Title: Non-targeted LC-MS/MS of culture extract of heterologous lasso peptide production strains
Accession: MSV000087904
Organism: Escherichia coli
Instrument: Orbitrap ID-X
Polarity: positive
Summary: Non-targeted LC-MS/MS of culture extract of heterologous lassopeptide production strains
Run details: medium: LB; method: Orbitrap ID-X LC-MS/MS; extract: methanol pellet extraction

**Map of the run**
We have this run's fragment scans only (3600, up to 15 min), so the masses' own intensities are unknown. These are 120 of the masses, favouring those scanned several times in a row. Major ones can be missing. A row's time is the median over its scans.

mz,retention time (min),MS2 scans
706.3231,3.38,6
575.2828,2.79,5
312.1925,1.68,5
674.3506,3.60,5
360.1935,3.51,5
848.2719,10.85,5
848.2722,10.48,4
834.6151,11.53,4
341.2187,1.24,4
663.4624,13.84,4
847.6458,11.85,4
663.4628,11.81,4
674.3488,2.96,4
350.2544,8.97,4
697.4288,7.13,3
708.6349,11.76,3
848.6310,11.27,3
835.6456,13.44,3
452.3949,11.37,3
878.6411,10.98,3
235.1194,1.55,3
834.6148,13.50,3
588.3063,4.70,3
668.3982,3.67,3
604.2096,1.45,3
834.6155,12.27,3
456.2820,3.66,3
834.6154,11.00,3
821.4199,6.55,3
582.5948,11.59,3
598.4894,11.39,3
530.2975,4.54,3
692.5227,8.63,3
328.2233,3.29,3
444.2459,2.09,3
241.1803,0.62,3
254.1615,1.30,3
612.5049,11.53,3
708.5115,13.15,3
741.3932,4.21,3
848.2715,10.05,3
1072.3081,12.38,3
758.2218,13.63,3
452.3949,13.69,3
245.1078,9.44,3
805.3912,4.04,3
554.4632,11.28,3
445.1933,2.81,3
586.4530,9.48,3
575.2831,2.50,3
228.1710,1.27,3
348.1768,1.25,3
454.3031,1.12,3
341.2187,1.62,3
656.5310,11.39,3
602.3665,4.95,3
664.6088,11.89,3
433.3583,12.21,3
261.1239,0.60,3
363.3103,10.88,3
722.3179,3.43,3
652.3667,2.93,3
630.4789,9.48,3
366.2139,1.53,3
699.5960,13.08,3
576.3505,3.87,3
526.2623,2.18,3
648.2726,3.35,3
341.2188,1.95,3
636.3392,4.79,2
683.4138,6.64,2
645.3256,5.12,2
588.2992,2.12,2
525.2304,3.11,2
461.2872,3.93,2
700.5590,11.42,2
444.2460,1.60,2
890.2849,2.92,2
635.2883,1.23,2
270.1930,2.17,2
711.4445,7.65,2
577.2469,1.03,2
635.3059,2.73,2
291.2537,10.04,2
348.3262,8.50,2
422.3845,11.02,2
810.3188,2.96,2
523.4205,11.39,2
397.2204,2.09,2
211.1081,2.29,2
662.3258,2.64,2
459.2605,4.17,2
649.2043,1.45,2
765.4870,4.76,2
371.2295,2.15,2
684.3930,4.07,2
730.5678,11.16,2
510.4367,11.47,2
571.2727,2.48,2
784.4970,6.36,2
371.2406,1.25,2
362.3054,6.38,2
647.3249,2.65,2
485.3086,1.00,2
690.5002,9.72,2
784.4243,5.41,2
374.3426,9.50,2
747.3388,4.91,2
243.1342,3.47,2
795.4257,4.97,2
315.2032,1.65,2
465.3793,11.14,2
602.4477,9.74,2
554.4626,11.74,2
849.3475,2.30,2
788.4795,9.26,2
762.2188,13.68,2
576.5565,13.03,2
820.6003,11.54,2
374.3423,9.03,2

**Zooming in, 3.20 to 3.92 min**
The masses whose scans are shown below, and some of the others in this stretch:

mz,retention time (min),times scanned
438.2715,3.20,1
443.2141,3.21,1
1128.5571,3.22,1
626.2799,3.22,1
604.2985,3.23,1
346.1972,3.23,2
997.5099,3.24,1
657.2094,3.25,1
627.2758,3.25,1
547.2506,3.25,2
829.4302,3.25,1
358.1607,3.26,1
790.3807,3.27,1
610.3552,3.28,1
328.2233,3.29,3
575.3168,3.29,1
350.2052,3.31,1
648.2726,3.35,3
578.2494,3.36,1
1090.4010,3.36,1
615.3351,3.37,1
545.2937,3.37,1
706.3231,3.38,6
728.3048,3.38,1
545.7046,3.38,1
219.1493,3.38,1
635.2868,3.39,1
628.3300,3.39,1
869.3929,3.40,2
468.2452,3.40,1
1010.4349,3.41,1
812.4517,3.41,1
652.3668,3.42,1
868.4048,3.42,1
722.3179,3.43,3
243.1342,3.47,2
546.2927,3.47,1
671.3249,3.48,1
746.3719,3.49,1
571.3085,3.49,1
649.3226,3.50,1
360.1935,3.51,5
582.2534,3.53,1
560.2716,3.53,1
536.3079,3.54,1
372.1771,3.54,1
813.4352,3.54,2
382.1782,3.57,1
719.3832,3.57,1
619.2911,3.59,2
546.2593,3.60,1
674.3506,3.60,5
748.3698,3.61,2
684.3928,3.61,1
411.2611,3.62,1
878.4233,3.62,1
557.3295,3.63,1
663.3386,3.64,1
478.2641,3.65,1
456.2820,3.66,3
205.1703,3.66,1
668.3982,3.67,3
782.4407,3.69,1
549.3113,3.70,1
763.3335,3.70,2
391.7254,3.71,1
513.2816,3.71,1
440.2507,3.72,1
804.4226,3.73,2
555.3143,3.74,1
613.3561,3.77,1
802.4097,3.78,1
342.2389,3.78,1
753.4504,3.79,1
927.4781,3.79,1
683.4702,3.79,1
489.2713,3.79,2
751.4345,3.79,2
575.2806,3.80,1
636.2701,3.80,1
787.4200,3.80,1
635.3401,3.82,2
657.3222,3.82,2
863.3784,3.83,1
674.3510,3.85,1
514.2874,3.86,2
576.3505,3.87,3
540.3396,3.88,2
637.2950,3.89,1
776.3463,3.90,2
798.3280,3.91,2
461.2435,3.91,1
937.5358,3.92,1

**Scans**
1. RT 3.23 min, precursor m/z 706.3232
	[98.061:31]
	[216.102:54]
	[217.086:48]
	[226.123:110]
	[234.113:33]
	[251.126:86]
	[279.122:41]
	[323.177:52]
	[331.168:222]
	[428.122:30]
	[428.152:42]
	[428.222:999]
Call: Ion C32H48N7O9S+, likely [M+H]+ of C32H47N7O9S; structure open. (p = 0.93). Class: Polypeptides.
Possible structures for C32H47N7O9S [M+H]+ (probability):
- CSCCC(N)C(=O)NC(Cc1ccccc1)C(=O)N1CCCC1C(=O)N1CCCC1C(=O)NC(CCC(N)=O)C(=O)NC(CO)C(=O)O (in silico): 19%
- not listed: 81%
Peak formulas, by exact mass:
- m/z 251.126 C10H15N6O2+
- m/z 279.122 C15H19O5+

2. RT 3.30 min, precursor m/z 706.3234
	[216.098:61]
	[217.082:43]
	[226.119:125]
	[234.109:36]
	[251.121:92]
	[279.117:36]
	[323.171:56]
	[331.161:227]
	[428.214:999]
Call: Ion C32H48N7O9S+, likely [M+H]+ of C32H47N7O9S; structure open. (p = 0.94). Class: Polypeptides.
Possible structures for C32H47N7O9S [M+H]+ (probability):
- CSCCC(N)C(=O)NC(Cc1ccccc1)C(=O)N1CCCC1C(=O)N1CCCC1C(=O)NC(CCC(N)=O)C(=O)NC(CO)C(=O)O (in silico): 19%
- not listed: 81%
Peak formulas, by exact mass:
- m/z 216.098 C8H14N3O4+
- m/z 217.082 C8H13N2O5+
- m/z 226.119 C10H16N3O3+
- m/z 251.121 C13H19N2OS+
- m/z 331.161 C13H23N4O6+
- m/z 428.214 C18H30N5O7+

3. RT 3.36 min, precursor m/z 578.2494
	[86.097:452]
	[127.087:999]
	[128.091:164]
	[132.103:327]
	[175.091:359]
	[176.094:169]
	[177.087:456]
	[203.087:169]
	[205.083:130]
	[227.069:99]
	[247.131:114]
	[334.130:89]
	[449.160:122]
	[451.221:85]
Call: Ion C23H40N5O10S+, likely [M+H]+ of C23H39N5O10S; structure open. A better scan would help confirm this. (p = 0.92).
Peak formulas, by exact mass:
- m/z 86.097 C5H12N+
- m/z 127.087 C6H11N2O+
- m/z 132.103 C6H14NO2+
- m/z 177.087 C6H13N2O4+
- m/z 247.131 C13H17N3O2+•
- m/z 334.130 C17H20NO6+
- m/z 449.160 C18H29N2O9S+
- m/z 451.221 C18H35N4O7S+

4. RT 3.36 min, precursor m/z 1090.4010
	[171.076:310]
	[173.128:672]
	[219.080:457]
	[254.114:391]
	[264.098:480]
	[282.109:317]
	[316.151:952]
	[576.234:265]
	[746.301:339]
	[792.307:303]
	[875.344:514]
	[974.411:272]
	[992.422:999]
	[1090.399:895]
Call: Neutral losses: H3PO4 to 992.422. By mass alone: 173.128 C8H17N2O2+, 171.076 C7H11N2O3+. Formula: undetermined. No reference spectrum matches.

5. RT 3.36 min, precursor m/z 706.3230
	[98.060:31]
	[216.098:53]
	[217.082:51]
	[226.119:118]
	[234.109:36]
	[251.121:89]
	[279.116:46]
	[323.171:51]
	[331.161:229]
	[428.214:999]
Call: Ion C32H48N7O9S+, likely [M+H]+ of C32H47N7O9S; structure open. (p = 0.94). Class: Polypeptides.
Possible structures for C32H47N7O9S [M+H]+ (probability):
- CSCCC(N)C(=O)NC(Cc1ccccc1)C(=O)N1CCCC1C(=O)N1CCCC1C(=O)NC(CCC(N)=O)C(=O)NC(CO)C(=O)O (in silico): 19%
- not listed: 81%
Peak formulas, by exact mass:
- m/z 216.098 C8H14N3O4+
- m/z 217.082 C8H13N2O5+
- m/z 226.119 C10H16N3O3+
- m/z 251.121 C13H19N2OS+
- m/z 331.161 C13H23N4O6+
- m/z 428.214 C18H30N5O7+

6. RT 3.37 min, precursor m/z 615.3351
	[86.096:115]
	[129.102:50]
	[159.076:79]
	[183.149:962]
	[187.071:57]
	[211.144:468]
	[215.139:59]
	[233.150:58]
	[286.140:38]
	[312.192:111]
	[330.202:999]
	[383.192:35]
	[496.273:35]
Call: Ion C27H47N6O10+, likely [M+H]+ of C27H46N6O10; structure open. (p = 0.99).
Peak formulas, by exact mass:
- m/z 86.096 C5H12N+
- m/z 129.102 C6H13N2O+
- m/z 159.076 C6H11N2O3+
- m/z 183.149 C10H19N2O+
- m/z 187.071 C7H11N2O4+
- m/z 211.144 C11H19N2O2+
- m/z 215.139 C10H19N2O3+
- m/z 312.192 C15H26N3O4+
- m/z 330.202 C15H28N3O5+

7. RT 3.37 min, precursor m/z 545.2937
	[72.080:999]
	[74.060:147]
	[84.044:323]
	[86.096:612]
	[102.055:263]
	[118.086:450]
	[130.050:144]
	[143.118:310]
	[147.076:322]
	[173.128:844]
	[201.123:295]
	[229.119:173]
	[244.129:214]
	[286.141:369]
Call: Tentative composition C23H41N6O9+. (p = 0.60).
Peak formulas, by exact mass:
- m/z 72.080 C4H10N+
- m/z 74.060 C3H8NO+
- m/z 84.044 C4H6NO+
- m/z 86.096 C5H12N+
- m/z 102.055 C4H8NO2+
- m/z 118.086 C5H12NO2+
- m/z 130.050 C5H8NO3+
- m/z 143.118 C7H15N2O+
- m/z 147.076 C5H11N2O3+
- m/z 173.128 C8H17N2O2+
- m/z 201.123 C9H17N2O3+
- m/z 244.129 C10H18N3O4+

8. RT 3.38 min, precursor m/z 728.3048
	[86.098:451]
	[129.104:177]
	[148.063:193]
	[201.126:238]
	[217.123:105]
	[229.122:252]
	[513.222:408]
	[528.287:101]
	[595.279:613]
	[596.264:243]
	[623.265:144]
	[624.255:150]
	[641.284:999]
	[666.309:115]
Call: Appears at about the same time as scan 1, and the two masses fit one molecule, C32H47N7O9S, as [M+H]+ there and [M+Na]+ here. That would make the ion C32H47N7NaO9S+.
Peak formulas, by exact mass:
- m/z 148.063 C8H8N2O+•
- m/z 201.126 C12H15N3+•
- m/z 666.309 C32H45N5NaO9+ loss of H2N2S

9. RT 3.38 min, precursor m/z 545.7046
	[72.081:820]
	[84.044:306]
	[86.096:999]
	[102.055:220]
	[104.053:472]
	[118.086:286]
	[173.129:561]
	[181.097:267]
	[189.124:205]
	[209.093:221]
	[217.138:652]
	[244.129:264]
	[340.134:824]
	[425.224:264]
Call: By mass alone: 173.129 C8H17N2O2+, 118.086 C5H12NO2+, 102.055 C4H8NO2+, 86.096 C5H12N+, 84.044 C4H6NO+, 72.081 C4H10N+. Commonly read as 86.096 (leucine or isoleucine immonium), 84.044 (glutamate or glutamine fragment), though other structures fit. Formula: undetermined. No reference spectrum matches.

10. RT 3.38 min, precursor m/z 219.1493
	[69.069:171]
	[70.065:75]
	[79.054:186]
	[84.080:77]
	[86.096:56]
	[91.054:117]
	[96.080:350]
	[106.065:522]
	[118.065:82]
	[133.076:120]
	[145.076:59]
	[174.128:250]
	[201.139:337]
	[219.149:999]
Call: Ion C13H19N2O+, likely [M+H]+ of C13H18N2O; structure open. (p = 0.75).
Possible structures for C13H18N2O [M+H]+ (probability):
- (5,5-dimethyl-4,6-dihydro-1H-pyrimidin-2-yl)-phenylmethanol, CC1(C)CN=C(C(O)c2ccccc2)NC1: 17%
- 1,4,5,6,7,8-hexahydro-1,3-diazocin-2-yl(phenyl)methanol, OC(C1=NCCCCCN1)c1ccccc1: 9%
- not listed: 74%
Peak formulas, by exact mass:
- m/z 69.069 C5H9+
- m/z 70.065 C4H8N+
- m/z 79.054 C6H7+
- m/z 84.080 C5H10N+
- m/z 86.096 C5H12N+
- m/z 91.054 C7H7+
- m/z 96.080 C6H10N+
- m/z 106.065 C7H8N+
- m/z 118.065 C8H8N+
- m/z 133.076 C8H9N2+ loss of C5H10O
- m/z 145.076 C9H9N2+ loss of C4H10O
- m/z 174.128 C12H16N+ loss of CH3NO
- m/z 201.139 C13H17N2+ loss of H2O
- m/z 219.149 C13H19N2O+ precursor

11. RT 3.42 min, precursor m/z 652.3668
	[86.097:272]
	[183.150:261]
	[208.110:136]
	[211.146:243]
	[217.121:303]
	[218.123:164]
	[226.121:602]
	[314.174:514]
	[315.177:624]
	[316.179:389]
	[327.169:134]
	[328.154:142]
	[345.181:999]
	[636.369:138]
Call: Ion C30H50N7O9+, likely [M+H]+ of C30H49N7O9; structure open. (p = 0.95).
Peak formulas, by exact mass:
- m/z 86.097 C5H12N+
- m/z 208.110 C12H16O3+•
- m/z 217.121 C12H15N3O+•
- m/z 314.174 C19H24NO3+
- m/z 316.179 C18H24N2O3+•
- m/z 328.154 C19H22NO4+

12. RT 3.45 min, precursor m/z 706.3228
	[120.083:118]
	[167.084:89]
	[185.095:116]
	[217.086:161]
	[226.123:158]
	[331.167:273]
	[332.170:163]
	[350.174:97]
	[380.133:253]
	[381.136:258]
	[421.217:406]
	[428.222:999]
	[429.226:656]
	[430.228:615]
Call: Ion C32H48N7O9S+, likely [M+H]+ of C32H47N7O9S; structure open. (p = 0.88). Class: Polypeptides. A better scan would help confirm this.
Possible structures for C32H47N7O9S [M+H]+ (probability):
- CSCCC(N)C(=O)NC(Cc1ccccc1)C(=O)N1CCCC1C(=O)N1CCCC1C(=O)NC(CCC(N)=O)C(=O)NC(CO)C(=O)O (in silico): 15%
- not listed: 85%
Peak formulas, by exact mass:
- m/z 167.084 C5H15N2O2S+
- m/z 185.095 C13H13O+
- m/z 226.123 C15H16NO+

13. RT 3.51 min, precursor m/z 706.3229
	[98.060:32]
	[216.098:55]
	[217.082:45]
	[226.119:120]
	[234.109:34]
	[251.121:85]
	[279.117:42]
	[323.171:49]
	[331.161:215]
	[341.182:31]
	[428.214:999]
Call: Ion C32H48N7O9S+, likely [M+H]+ of C32H47N7O9S; structure open. (p = 0.94). Class: Polypeptides.
Possible structures for C32H47N7O9S [M+H]+ (probability):
- CSCCC(N)C(=O)NC(Cc1ccccc1)C(=O)N1CCCC1C(=O)N1CCCC1C(=O)NC(CCC(N)=O)C(=O)NC(CO)C(=O)O (in silico): 19%
- not listed: 81%
Peak formulas, by exact mass:
- m/z 216.098 C8H14N3O4+
- m/z 217.082 C8H13N2O5+
- m/z 226.119 C10H16N3O3+
- m/z 251.121 C13H19N2OS+
- m/z 331.161 C13H23N4O6+
- m/z 428.214 C18H30N5O7+

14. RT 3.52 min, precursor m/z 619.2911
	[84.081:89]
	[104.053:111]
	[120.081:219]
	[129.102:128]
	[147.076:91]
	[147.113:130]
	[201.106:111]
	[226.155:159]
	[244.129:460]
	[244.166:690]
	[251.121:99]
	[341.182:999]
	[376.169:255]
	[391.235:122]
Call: Ion C29H43N6O7S+, likely [M+H]+ of C29H42N6O7S; structure open. (p = 0.98). Class: Polypeptides.
Possible structures for C29H42N6O7S [M+H]+ (probability):
- CSCCC(N)C(=O)NC(Cc1ccccc1)C(=O)N1CCCC1C(=O)N1CCCC1C(=O)NC(CCC(N)=O)C(=O)O (in silico): 21%
- not listed: 79%
Peak formulas, by exact mass:
- m/z 84.081 C5H10N+
- m/z 104.053 C4H10NS+
- m/z 120.081 C8H10N+
- m/z 129.102 C6H13N2O+
- m/z 147.076 C5H11N2O3+
- m/z 147.113 C6H15N2O2+
- m/z 201.106 C9H17N2OS+
- m/z 226.155 C11H20N3O2+
- m/z 244.129 C10H18N3O4+
- m/z 244.166 C11H22N3O3+
- m/z 251.121 C13H19N2OS+
- m/z 341.182 C15H25N4O5+
- m/z 391.235 C20H31N4O4+

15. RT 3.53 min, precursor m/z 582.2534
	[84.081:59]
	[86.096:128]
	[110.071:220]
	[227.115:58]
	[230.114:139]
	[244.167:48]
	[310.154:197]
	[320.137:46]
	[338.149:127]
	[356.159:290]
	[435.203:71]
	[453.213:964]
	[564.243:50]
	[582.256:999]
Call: Likely CC(N)C(=O)N1CCCC1C(=O)NC(Cc1ccccc1)C(=O)N1CCCC1C(=O)NC(CCC(=O)O)C(=O)O or a close isomer (C27H37N5O8, [M+Na]+). (p = 0.70).
Peak formulas, by exact mass:
- m/z 84.081 C5H10N+
- m/z 86.096 C5H12N+
- m/z 110.071 C5H8N3+
- m/z 227.115 C12H16N2NaO+
- m/z 310.154 C18H20N3O2+
- m/z 320.137 C17H19N3NaO2+
- m/z 338.149 C19H20N3O3+
- m/z 453.213 C24H29N4O5+
- m/z 564.243 C27H35N5NaO7+ loss of H2O
- m/z 582.256 C27H37N5NaO8+ precursor

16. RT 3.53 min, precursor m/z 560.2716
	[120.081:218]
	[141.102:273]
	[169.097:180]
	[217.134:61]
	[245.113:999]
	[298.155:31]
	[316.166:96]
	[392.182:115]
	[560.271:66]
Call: Elutes with scan 15, and the two masses fit one molecule, C27H37N5O8, as [M+Na]+ there and [M+H]+ here. Likely CC(N)C(=O)N1CCCC1C(=O)NC(Cc1ccccc1)C(=O)N1CCCC1C(=O)NC(CCC(=O)O)C(=O)O or a close isomer (C27H37N5O8, [M+H]+). (p = 0.77). Class: Polypeptides.
Peak formulas, by exact mass:
- m/z 120.081 C8H10N+
- m/z 141.102 C7H13N2O+
- m/z 169.097 C8H13N2O2+
- m/z 217.134 C13H17N2O+
- m/z 245.113 C10H17N2O5+
- m/z 316.166 C17H22N3O3+
- m/z 392.182 C19H26N3O6+
- m/z 560.271 C27H38N5O8+ precursor

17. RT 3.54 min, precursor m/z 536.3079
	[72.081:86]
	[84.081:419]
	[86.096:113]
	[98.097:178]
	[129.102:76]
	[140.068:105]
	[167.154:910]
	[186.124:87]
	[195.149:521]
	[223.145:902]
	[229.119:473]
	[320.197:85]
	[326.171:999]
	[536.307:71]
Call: Tentative composition C26H42N5O7+. (p = 0.50).
Peak formulas, by exact mass:
- m/z 72.081 C4H10N+
- m/z 84.081 C5H10N+
- m/z 86.096 C5H12N+
- m/z 98.097 C6H12N+
- m/z 129.102 C6H13N2O+
- m/z 140.068 C5H8N4O+•
- m/z 167.154 C10H19N2+
- m/z 186.124 C8H16N3O2+
- m/z 195.149 C11H19N2O+
- m/z 223.145 C12H19N2O2+
- m/z 229.119 C10H17N2O4+
- m/z 320.197 C17H26N3O3+
- m/z 326.171 C15H24N3O5+
- m/z 536.307 C26H42N5O7+ precursor

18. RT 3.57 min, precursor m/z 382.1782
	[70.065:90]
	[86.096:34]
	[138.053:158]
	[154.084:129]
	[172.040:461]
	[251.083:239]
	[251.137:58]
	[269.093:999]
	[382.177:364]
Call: Tentatively Ile-Pro-Met, CCC(C)C(N)C(=O)N1CCCC1C(=O)NC(CCSC)C(=O)O or a related isomer (C16H29N3O4S, [M+Na]+). Another ion of the same compound would help confirm this. (p = 0.51).
Peak formulas, by exact mass:
- m/z 70.065 C4H8N+
- m/z 138.053 C5H9NNaO2+
- m/z 154.084 C6H13NNaO2+
- m/z 172.040 C5H11NNaO2S+
- m/z 251.083 C10H16N2NaO2S+
- m/z 251.137 C11H20N2NaO3+
- m/z 269.093 C10H18N2NaO3S+
- m/z 382.177 C16H29N3NaO4S+ precursor

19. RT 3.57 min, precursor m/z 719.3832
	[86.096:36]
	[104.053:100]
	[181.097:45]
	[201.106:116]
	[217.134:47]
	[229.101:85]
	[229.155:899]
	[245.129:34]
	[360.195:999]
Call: Comes out with scan 18, and the two masses fit one molecule, C16H29N3O4S, as [M+Na]+ there and [2M+H]+ here. So this ion is probably C32H59N6O8S2+.
Peak formulas, by exact mass:
- m/z 104.053 C4H10NS+
- m/z 181.097 C9H13N2O2+
- m/z 201.106 C9H17N2OS+
- m/z 217.134 C13H17N2O+
- m/z 229.155 C11H21N2O3+

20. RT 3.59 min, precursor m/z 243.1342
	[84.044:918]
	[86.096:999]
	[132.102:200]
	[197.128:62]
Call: The ion is C11H19N2O4+. (p = 1.00). Class: Carboxylic acids and derivatives. Possibly formed in the source.
Peak formulas, by exact mass:
- m/z 84.044 C4H6NO+
- m/z 86.096 C5H12N+
- m/z 132.102 C6H14NO2+
- m/z 197.128 C10H17N2O2+ loss of CH2O2

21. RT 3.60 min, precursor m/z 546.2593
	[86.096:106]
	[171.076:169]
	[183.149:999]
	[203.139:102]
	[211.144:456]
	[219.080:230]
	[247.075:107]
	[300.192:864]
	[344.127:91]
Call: Ion C23H40N5O8S+, likely [M+H]+ of C23H39N5O8S; structure open. (p = 1.00). Class: Polypeptides.
Peak formulas, by exact mass:
- m/z 86.096 C5H12N+
- m/z 171.076 C7H11N2O3+
- m/z 183.149 C10H19N2O+
- m/z 203.139 C9H19N2O3+
- m/z 211.144 C11H19N2O2+
- m/z 300.192 C14H26N3O4+
- m/z 344.127 C14H22N3O5S+

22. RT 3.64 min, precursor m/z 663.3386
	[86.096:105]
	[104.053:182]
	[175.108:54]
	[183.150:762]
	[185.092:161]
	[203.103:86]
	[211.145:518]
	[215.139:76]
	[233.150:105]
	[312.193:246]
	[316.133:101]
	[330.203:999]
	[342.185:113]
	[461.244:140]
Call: Ion C28H51N6O10S+, likely [M+H]+ of C28H50N6O10S; structure open. (p = 0.84). Class: Carboxylic acids and derivatives.
Peak formulas, by exact mass:
- m/z 86.096 C5H12N+
- m/z 104.053 C4H10NS+
- m/z 175.108 C7H15N2O3+
- m/z 183.150 C10H19N2O+
- m/z 185.092 C8H13N2O3+
- m/z 211.145 C11H19N2O2+
- m/z 215.139 C10H19N2O3+
- m/z 330.203 C15H28N3O5+
- m/z 461.244 C20H37N4O6S+

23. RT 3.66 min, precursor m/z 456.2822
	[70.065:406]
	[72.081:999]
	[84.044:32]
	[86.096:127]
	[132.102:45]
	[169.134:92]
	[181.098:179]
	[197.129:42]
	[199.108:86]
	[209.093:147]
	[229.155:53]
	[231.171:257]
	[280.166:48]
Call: The ion is C21H38N5O6+. (p = 0.94).
Peak formulas, by exact mass:
- m/z 70.065 C4H8N+
- m/z 72.081 C4H10N+
- m/z 86.096 C5H12N+
- m/z 132.102 C6H14NO2+
- m/z 169.134 C9H17N2O+
- m/z 181.098 C9H13N2O2+
- m/z 197.129 C10H17N2O2+
- m/z 199.108 C9H15N2O3+
- m/z 209.093 C10H13N2O3+
- m/z 229.155 C11H21N2O3+
- m/z 231.171 C11H23N2O3+
- m/z 280.166 C14H22N3O3+

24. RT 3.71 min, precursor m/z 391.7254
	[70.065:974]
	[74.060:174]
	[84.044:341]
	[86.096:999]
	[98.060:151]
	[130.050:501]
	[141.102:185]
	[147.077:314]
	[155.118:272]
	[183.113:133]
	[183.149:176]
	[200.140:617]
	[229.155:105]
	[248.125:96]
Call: By mass alone: 155.118 C8H15N2O+, 147.077 C5H11N2O3+, 141.102 C7H13N2O+, 130.050 C5H8NO3+, 98.060 C5H8NO+, 86.096 C5H12N+, 84.044 C4H6NO+, 74.060 C3H8NO+, 70.065 C4H8N+. Commonly read as 86.096 (leucine or isoleucine immonium), 84.044 (glutamate or glutamine fragment), 70.065 (proline immonium), though other structures fit. Formula: undetermined. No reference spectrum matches.

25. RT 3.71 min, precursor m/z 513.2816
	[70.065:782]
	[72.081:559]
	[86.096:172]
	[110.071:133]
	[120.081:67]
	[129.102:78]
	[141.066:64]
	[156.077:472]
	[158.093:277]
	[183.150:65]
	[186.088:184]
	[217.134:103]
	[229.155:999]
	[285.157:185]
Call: Tentative composition C26H37N6O5+. (p = 0.51).
Peak formulas, by exact mass:
- m/z 70.065 C4H8N+
- m/z 72.081 C4H10N+
- m/z 86.096 C5H12N+
- m/z 110.071 C5H8N3+
- m/z 120.081 C8H10N+
- m/z 129.102 C6H13N2O+
- m/z 141.066 C6H9N2O2+
- m/z 156.077 C6H10N3O2+
- m/z 158.093 C6H12N3O2+
- m/z 183.150 C10H19N2O+
- m/z 186.088 C7H12N3O3+
- m/z 217.134 C13H17N2O+
- m/z 229.155 C11H21N2O3+

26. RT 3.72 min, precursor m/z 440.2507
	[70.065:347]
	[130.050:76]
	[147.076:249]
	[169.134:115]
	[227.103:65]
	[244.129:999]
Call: Ion C20H34N5O6+, likely [M+H]+ of C20H33N5O6; structure open. (p = 1.00). Class: Polypeptides.
Possible structures for C20H33N5O6 [M+H]+ (probability):
- CC(C)C(NC(=O)C1CCCN1)C(=O)N1CCCC1C(=O)NC(CCC(N)=O)C(=O)O (in silico): 22%
- not listed: 78%
Peak formulas, by exact mass:
- m/z 70.065 C4H8N+
- m/z 130.050 C5H8NO3+
- m/z 147.076 C5H11N2O3+
- m/z 169.134 C9H17N2O+
- m/z 227.103 C10H15N2O4+
- m/z 244.129 C10H18N3O4+

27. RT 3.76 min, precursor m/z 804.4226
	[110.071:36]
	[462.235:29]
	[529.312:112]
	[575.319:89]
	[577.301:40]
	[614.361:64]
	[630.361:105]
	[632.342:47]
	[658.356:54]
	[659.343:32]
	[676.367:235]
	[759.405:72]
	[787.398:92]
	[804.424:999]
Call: Tentatively CCC(C)C(NC(=O)C(N)CC(N)=O)C(=O)N1CCCC1C(=O)N1CCCC1C(=O)NC(CC(C)C)C(=O)NC(C(=O)NC(CCC(N)=O)C(=O)O)C(C)O or a related isomer (C35H59N9O11, [M+Na]+). (p = 0.50). Class: Polypeptides. Another ion of the same compound would help confirm this.
Peak formulas, by exact mass:
- m/z 110.071 C5H8N3+
- m/z 787.398 C35H56N8NaO11+ loss of NH3
- m/z 804.424 C35H59N9NaO11+ precursor

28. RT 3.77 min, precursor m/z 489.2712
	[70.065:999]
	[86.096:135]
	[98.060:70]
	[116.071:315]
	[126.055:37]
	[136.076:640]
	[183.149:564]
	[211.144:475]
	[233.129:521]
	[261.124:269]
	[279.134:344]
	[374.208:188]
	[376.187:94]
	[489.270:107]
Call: Tentatively CC(C)CC(N)C(=O)N1CCCC1C(=O)NC(Cc1ccc(O)cc1)C(=O)N1CCCC1C(=O)O or a related isomer (C25H36N4O6, [M+H]+). (p = 0.51).
Possible structures for C25H36N4O6 [M+H]+ (probability):
- CC(C)CC(N)C(=O)N1CCCC1C(=O)NC(Cc1ccc(O)cc1)C(=O)N1CCCC1C(=O)O: 11%
- not listed: 89%
Peak formulas, by exact mass:
- m/z 70.065 C4H8N+
- m/z 86.096 C5H12N+
- m/z 98.060 C5H8NO+
- m/z 116.071 C5H10NO2+
- m/z 136.076 C8H10NO+
- m/z 183.149 C10H19N2O+
- m/z 211.144 C11H19N2O2+
- m/z 233.129 C13H17N2O2+
- m/z 261.124 C14H17N2O3+
- m/z 279.134 C14H19N2O4+
- m/z 374.208 C20H28N3O4+
- m/z 376.187 C19H26N3O5+
- m/z 489.270 C25H37N4O6+ precursor

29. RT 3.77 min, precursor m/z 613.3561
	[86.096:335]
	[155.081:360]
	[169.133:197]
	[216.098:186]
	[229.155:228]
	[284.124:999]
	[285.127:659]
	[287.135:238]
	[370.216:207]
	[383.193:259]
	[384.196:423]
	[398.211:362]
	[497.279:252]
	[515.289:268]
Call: Ion C28H49N6O9+, likely [M+H]+ of C28H48N6O9; structure open. A better scan would help confirm this. (p = 0.86).
Peak formulas, by exact mass:
- m/z 86.096 C5H12N+
- m/z 155.081 C7H11N2O2+
- m/z 169.133 C9H17N2O+
- m/z 216.098 C8H14N3O4+
- m/z 229.155 C11H21N2O3+
- m/z 284.124 C12H18N3O5+
- m/z 285.127 C21H17O+
- m/z 287.135 C11H19N4O5+
- m/z 383.193 C17H27N4O6+

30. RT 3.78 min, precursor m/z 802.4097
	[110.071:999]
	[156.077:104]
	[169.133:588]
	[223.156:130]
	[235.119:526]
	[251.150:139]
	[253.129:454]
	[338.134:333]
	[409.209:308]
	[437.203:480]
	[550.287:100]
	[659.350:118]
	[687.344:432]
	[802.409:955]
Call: Ion C37H56N9O11+, likely [M+H]+ of C37H55N9O11; structure open. (p = 0.87).
Peak formulas, by exact mass:
- m/z 110.071 C5H8N3+
- m/z 156.077 C6H10N3O2+
- m/z 169.133 C9H17N2O+
- m/z 223.156 C11H19N4O+
- m/z 235.119 C11H15N4O2+
- m/z 251.150 C12H19N4O2+
- m/z 253.129 C11H17N4O3+
- m/z 338.134 C15H20N3O6+
- m/z 659.350 C31H47N8O8+
- m/z 687.344 C32H47N8O9+
- m/z 802.409 C37H56N9O11+ precursor

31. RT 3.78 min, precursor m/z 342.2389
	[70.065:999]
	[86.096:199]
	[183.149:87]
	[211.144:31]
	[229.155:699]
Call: Neutral formula C17H31N3O4 ([M+H]+); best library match diprotin A, SMILES CCC(C)C(N)C(=O)N1CCCC1C(=O)NC(C(=O)O)C(C)CC. Regioisomers cannot be ruled out by MS2. Belongs to Organic acids and derivatives > Carboxylic acids and derivatives.
Peak formulas, by exact mass:
- m/z 70.065 C4H8N+
- m/z 86.096 C5H12N+
- m/z 183.149 C10H19N2O+
- m/z 211.144 C11H19N2O2+
- m/z 229.155 C11H21N2O3+

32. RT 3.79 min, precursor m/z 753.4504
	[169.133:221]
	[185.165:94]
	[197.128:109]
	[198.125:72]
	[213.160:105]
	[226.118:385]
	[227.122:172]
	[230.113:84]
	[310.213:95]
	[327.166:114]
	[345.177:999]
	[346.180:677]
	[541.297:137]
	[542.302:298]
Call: Ion C35H61N8O10+, likely [M+H]+ of C35H60N8O10; structure open. (p = 0.77).
Possible structures for C35H60N8O10 [M+H]+ (probability):
- CC(C)CC(NC(=O)C(N)C(C)C)C(=O)N1CCCC1C(=O)NC(C(=O)N1CCCC1C(=O)NC(CCC(N)=O)C(=O)NC(C(=O)O)C(C)O)C(C)C (in silico): 6%
- CCC(C)C(NC(=O)C(N)C(C)C)C(=O)N1CCCC1C(=O)NC(C(=O)N1CCCC1C(=O)NC(CCC(N)=O)C(=O)NC(C(=O)O)C(C)O)C(C)C (in silico): 4%
- not listed: 90%
Peak formulas, by exact mass:
- m/z 169.133 C9H17N2O+
- m/z 185.165 C10H21N2O+
- m/z 197.128 C10H17N2O2+
- m/z 213.160 C11H21N2O2+
- m/z 226.118 C10H16N3O3+
- m/z 230.113 C9H16N3O4+
- m/z 310.213 C16H28N3O3+
- m/z 346.180 C23H24NO2+
- m/z 541.297 C24H41N6O8+

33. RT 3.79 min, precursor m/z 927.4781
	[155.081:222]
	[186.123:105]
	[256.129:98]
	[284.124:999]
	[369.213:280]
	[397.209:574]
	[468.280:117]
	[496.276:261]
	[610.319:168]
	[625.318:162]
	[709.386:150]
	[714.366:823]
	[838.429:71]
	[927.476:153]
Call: Tentative composition C40H67N10O15+. (p = 0.65).
Peak formulas, by exact mass:
- m/z 155.081 C7H11N2O2+
- m/z 186.123 C8H16N3O2+
- m/z 256.129 C11H18N3O4+
- m/z 714.366 C31H52N7O12+
- m/z 838.429 C37H60N9O13+ loss of C3H7NO2
- m/z 927.476 C40H67N10O15+ precursor

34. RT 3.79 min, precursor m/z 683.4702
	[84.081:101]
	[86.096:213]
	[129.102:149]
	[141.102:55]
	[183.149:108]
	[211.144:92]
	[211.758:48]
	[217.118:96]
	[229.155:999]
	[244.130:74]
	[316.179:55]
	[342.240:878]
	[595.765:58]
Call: Appears at about the same time as scan 31, and together they fit one molecule, C17H31N3O4, as [M+H]+ there and [2M+H]+ here. That would make the ion C34H63N6O8+.
Peak formulas, by exact mass:
- m/z 84.081 C5H10N+
- m/z 86.096 C5H12N+
- m/z 129.102 C6H13N2O+
- m/z 141.102 C7H13N2O+
- m/z 183.149 C10H19N2O+
- m/z 211.144 C11H19N2O2+
- m/z 217.118 C9H17N2O4+
- m/z 229.155 C11H21N2O3+
- m/z 244.130 C10H18N3O4+

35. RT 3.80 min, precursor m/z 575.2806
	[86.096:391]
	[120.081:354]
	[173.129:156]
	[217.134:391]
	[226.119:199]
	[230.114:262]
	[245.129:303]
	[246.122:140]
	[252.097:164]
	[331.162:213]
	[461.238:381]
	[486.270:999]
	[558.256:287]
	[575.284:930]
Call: Tentative composition C27H39N6O8+. A better scan would help confirm this. (p = 0.71).
Possible structures for C27H38N6O8 [M+H]+ (probability):
- CC(O)C(NC(=O)C1CCCN1C(=O)CN)C(=O)NCC(=O)N1CCCC1C(=O)NC(Cc1ccccc1)C(=O)O (in silico): 10%
- not listed: 90%
Peak formulas, by exact mass:
- m/z 86.096 C5H12N+
- m/z 120.081 C8H10N+
- m/z 173.129 C8H17N2O2+
- m/z 217.134 C13H17N2O+
- m/z 226.119 C10H16N3O3+
- m/z 230.114 C9H16N3O4+
- m/z 245.129 C14H17N2O2+
- m/z 252.097 C9H12N6O3+•
- m/z 331.162 C13H23N4O6+
- m/z 461.238 C23H33N4O6+
- m/z 486.270 C25H36N5O5+ loss of C2H3NO3
- m/z 558.256 C27H36N5O8+ loss of NH3
- m/z 575.284 C27H39N6O8+ precursor

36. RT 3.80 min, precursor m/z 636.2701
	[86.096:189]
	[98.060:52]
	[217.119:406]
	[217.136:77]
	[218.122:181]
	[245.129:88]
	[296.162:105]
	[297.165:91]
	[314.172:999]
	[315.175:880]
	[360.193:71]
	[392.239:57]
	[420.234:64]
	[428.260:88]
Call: Ion C29H42N5O9S+, likely [M+H]+ of C29H41N5O9S; structure open. (p = 0.83).
Peak formulas, by exact mass:
- m/z 86.096 C5H12N+
- m/z 98.060 C5H8NO+
- m/z 217.119 C9H17N2O4+
- m/z 217.136 C10H21N2OS+
- m/z 245.129 C14H17N2O2+
- m/z 392.239 C17H34N3O7+

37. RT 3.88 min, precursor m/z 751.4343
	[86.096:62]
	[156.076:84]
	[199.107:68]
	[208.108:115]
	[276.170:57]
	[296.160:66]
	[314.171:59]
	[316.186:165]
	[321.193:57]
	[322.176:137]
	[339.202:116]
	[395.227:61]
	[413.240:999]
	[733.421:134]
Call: Tentative composition C35H59N8O10+. A better scan would help confirm this. (p = 0.62).
Peak formulas, by exact mass:
- m/z 86.096 C5H12N+
- m/z 156.076 C6H10N3O2+
- m/z 199.107 C9H15N2O3+
- m/z 208.108 C10H14N3O2+
- m/z 276.170 C15H22N3O2+
- m/z 296.160 C14H22N3O4+
- m/z 316.186 C14H26N3O5+
- m/z 321.193 C16H25N4O3+
- m/z 322.176 C16H24N3O4+

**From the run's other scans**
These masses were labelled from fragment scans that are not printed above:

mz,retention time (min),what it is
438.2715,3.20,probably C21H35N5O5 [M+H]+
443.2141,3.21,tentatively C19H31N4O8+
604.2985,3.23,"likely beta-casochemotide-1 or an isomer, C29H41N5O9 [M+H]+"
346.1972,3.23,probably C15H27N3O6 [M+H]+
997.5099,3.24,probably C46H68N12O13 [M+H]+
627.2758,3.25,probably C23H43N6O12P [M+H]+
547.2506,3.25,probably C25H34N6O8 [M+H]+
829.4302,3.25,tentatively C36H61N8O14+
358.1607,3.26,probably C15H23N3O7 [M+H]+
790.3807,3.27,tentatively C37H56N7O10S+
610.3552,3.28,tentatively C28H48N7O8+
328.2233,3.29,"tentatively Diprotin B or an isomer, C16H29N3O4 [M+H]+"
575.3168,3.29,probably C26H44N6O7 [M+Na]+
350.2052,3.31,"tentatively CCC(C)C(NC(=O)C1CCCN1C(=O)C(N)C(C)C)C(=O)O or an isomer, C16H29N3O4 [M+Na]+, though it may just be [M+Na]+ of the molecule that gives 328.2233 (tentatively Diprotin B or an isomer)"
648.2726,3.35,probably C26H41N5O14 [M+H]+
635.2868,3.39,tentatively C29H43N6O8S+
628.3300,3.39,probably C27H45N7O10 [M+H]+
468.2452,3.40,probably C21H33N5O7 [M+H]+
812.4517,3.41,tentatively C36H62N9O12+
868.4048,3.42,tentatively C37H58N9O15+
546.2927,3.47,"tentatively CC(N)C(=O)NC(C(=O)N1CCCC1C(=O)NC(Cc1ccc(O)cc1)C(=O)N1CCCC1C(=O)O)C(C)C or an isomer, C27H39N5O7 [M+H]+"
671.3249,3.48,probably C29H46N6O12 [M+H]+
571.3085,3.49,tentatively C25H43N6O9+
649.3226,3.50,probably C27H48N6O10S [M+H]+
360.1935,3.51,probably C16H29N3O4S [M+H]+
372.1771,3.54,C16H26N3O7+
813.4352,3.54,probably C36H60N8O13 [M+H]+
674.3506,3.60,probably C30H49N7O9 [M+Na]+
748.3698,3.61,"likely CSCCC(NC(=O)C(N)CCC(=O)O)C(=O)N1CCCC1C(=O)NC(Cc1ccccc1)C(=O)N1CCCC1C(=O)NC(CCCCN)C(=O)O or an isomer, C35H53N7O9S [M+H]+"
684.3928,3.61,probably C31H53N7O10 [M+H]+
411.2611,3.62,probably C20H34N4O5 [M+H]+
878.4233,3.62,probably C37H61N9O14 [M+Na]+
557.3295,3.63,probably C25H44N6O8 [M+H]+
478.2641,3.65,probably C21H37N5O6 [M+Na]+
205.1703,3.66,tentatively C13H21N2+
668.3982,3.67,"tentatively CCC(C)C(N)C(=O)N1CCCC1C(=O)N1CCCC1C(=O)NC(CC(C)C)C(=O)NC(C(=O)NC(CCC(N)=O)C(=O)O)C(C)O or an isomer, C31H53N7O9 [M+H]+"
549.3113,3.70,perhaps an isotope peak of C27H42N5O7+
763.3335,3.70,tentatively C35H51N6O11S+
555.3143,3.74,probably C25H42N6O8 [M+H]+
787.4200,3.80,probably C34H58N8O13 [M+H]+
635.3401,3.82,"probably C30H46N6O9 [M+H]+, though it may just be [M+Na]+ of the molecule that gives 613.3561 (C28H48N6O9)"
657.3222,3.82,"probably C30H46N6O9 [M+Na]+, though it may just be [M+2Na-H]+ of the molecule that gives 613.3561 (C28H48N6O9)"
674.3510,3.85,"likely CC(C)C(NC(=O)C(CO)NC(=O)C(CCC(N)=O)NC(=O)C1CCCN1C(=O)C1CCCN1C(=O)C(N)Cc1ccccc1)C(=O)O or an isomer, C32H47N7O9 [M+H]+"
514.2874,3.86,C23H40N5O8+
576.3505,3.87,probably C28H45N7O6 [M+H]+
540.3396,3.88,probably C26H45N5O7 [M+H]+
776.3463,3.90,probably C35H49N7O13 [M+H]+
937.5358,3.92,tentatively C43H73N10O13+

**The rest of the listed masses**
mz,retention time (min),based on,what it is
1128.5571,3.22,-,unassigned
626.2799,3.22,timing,probably [M+Na]+ of the molecule that gives 604.2985 (likely beta-casochemotide-1 or an isomer)
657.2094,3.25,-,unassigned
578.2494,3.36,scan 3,probably C23H39N5O10S [M+H]+
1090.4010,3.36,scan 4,unassigned
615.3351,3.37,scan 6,probably C27H46N6O10 [M+H]+
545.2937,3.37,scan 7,tentatively C23H41N6O9+
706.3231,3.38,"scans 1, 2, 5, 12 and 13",probably C32H47N7O9S [M+H]+
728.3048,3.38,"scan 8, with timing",probably [M+Na]+ of the molecule that gives 706.3231 (C32H47N7O9S)
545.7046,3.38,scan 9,unassigned
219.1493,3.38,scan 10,probably C13H18N2O [M+H]+
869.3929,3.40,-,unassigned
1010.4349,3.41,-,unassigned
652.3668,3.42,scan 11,probably C30H49N7O9 [M+H]+
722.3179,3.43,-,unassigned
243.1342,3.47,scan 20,C11H19N2O4+
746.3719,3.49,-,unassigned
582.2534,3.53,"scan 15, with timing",probably [M+Na]+ of the molecule that gives 560.2716 (C27H37N5O8)
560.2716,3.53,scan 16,"likely CC(N)C(=O)N1CCCC1C(=O)NC(Cc1ccccc1)C(=O)N1CCCC1C(=O)NC(CCC(=O)O)C(=O)O or an isomer, C27H37N5O8 [M+H]+"
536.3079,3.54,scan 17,tentatively C26H42N5O7+
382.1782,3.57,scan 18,"tentatively Ile-Pro-Met or an isomer, C16H29N3O4S [M+Na]+"
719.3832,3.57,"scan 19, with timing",probably [2M+H]+ of the molecule that gives 382.1782 (tentatively Ile-Pro-Met or an isomer)
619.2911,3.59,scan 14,probably C29H42N6O7S [M+H]+
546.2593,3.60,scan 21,probably C23H39N5O8S [M+H]+
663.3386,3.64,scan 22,probably C28H50N6O10S [M+H]+
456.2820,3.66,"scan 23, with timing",probably [M+H]+ of the molecule that gives 478.2641 (C21H37N5O6)
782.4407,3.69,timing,probably [M+H]+ of the molecule that gives 804.4226 (C35H59N9O11)
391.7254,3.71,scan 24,unassigned
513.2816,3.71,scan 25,tentatively C26H37N6O5+
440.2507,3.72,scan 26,probably C20H33N5O6 [M+H]+
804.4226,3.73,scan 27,"tentatively CCC(C)C(NC(=O)C(N)CC(N)=O)C(=O)N1CCCC1C(=O)N1CCCC1C(=O)NC(CC(C)C)C(=O)NC(C(=O)NC(CCC(N)=O)C(=O)O)C(C)O or an isomer, C35H59N9O11 [M+Na]+"
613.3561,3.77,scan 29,probably C28H48N6O9 [M+H]+
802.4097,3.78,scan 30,probably C37H55N9O11 [M+H]+
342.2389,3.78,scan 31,"putatively diprotin A or an isomer, C17H31N3O4 [M+H]+"
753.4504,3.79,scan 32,probably C35H60N8O10 [M+H]+
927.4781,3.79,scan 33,tentatively C40H67N10O15+
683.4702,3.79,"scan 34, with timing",probably [2M+H]+ of the molecule that gives 342.2389 (putatively diprotin A or an isomer)
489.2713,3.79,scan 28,"tentatively CC(C)CC(N)C(=O)N1CCCC1C(=O)NC(Cc1ccc(O)cc1)C(=O)N1CCCC1C(=O)O or an isomer, C25H36N4O6 [M+H]+"
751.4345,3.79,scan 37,tentatively C35H59N8O10+
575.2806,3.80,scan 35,tentatively C27H39N6O8+
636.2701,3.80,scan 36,probably C29H41N5O9S [M+H]+
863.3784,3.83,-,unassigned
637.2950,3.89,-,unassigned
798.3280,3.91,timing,probably [M+Na]+ of the molecule that gives 776.3463 (C35H49N7O13)
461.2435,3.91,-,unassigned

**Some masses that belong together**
- At 3.23 min, 2 masses probably come from one molecule, likely beta-casochemotide-1 or an isomer (C29H41N5O9): 604.2985 [M+H]+ and 626.2799 [M+Na]+.
- At 3.38 min, 2 masses probably come from one molecule, C32H47N7O9S: 706.3231 [M+H]+ and 728.3048 [M+Na]+.
- At 3.53 min, 2 masses probably come from one molecule, likely CC(N)C(=O)N1CCCC1C(=O)NC(Cc1ccccc1)C(=O)N1CCCC1C(=O)NC(CCC(=O)O)C(=O)O or an isomer (C27H37N5O8): 560.2716 [M+H]+ and 582.2534 [M+Na]+.
- At 3.57 min, 2 masses probably come from one molecule, tentatively Ile-Pro-Met or an isomer (C16H29N3O4S): 382.1782 [M+Na]+ and 719.3832 [2M+H]+.
- At 3.65 min, 2 masses probably come from one molecule, C21H37N5O6: 478.2641 [M+Na]+ and 456.2820 [M+H]+.
- At 3.73 min, 2 masses probably come from one molecule, tentatively CCC(C)C(NC(=O)C(N)CC(N)=O)C(=O)N1CCCC1C(=O)N1CCCC1C(=O)NC(CC(C)C)C(=O)NC(C(=O)NC(CCC(N)=O)C(=O)O)C(C)O or an isomer (C35H59N9O11): 804.4226 [M+Na]+ and 782.4407 [M+H]+.
- At 3.78 min, 2 masses probably come from one molecule, putatively diprotin A or an isomer (C17H31N3O4): 342.2389 [M+H]+ and 683.4702 [2M+H]+.
- At 3.90 min, 2 masses probably come from one molecule, C35H49N7O13: 776.3463 [M+H]+ and 798.3280 [M+Na]+.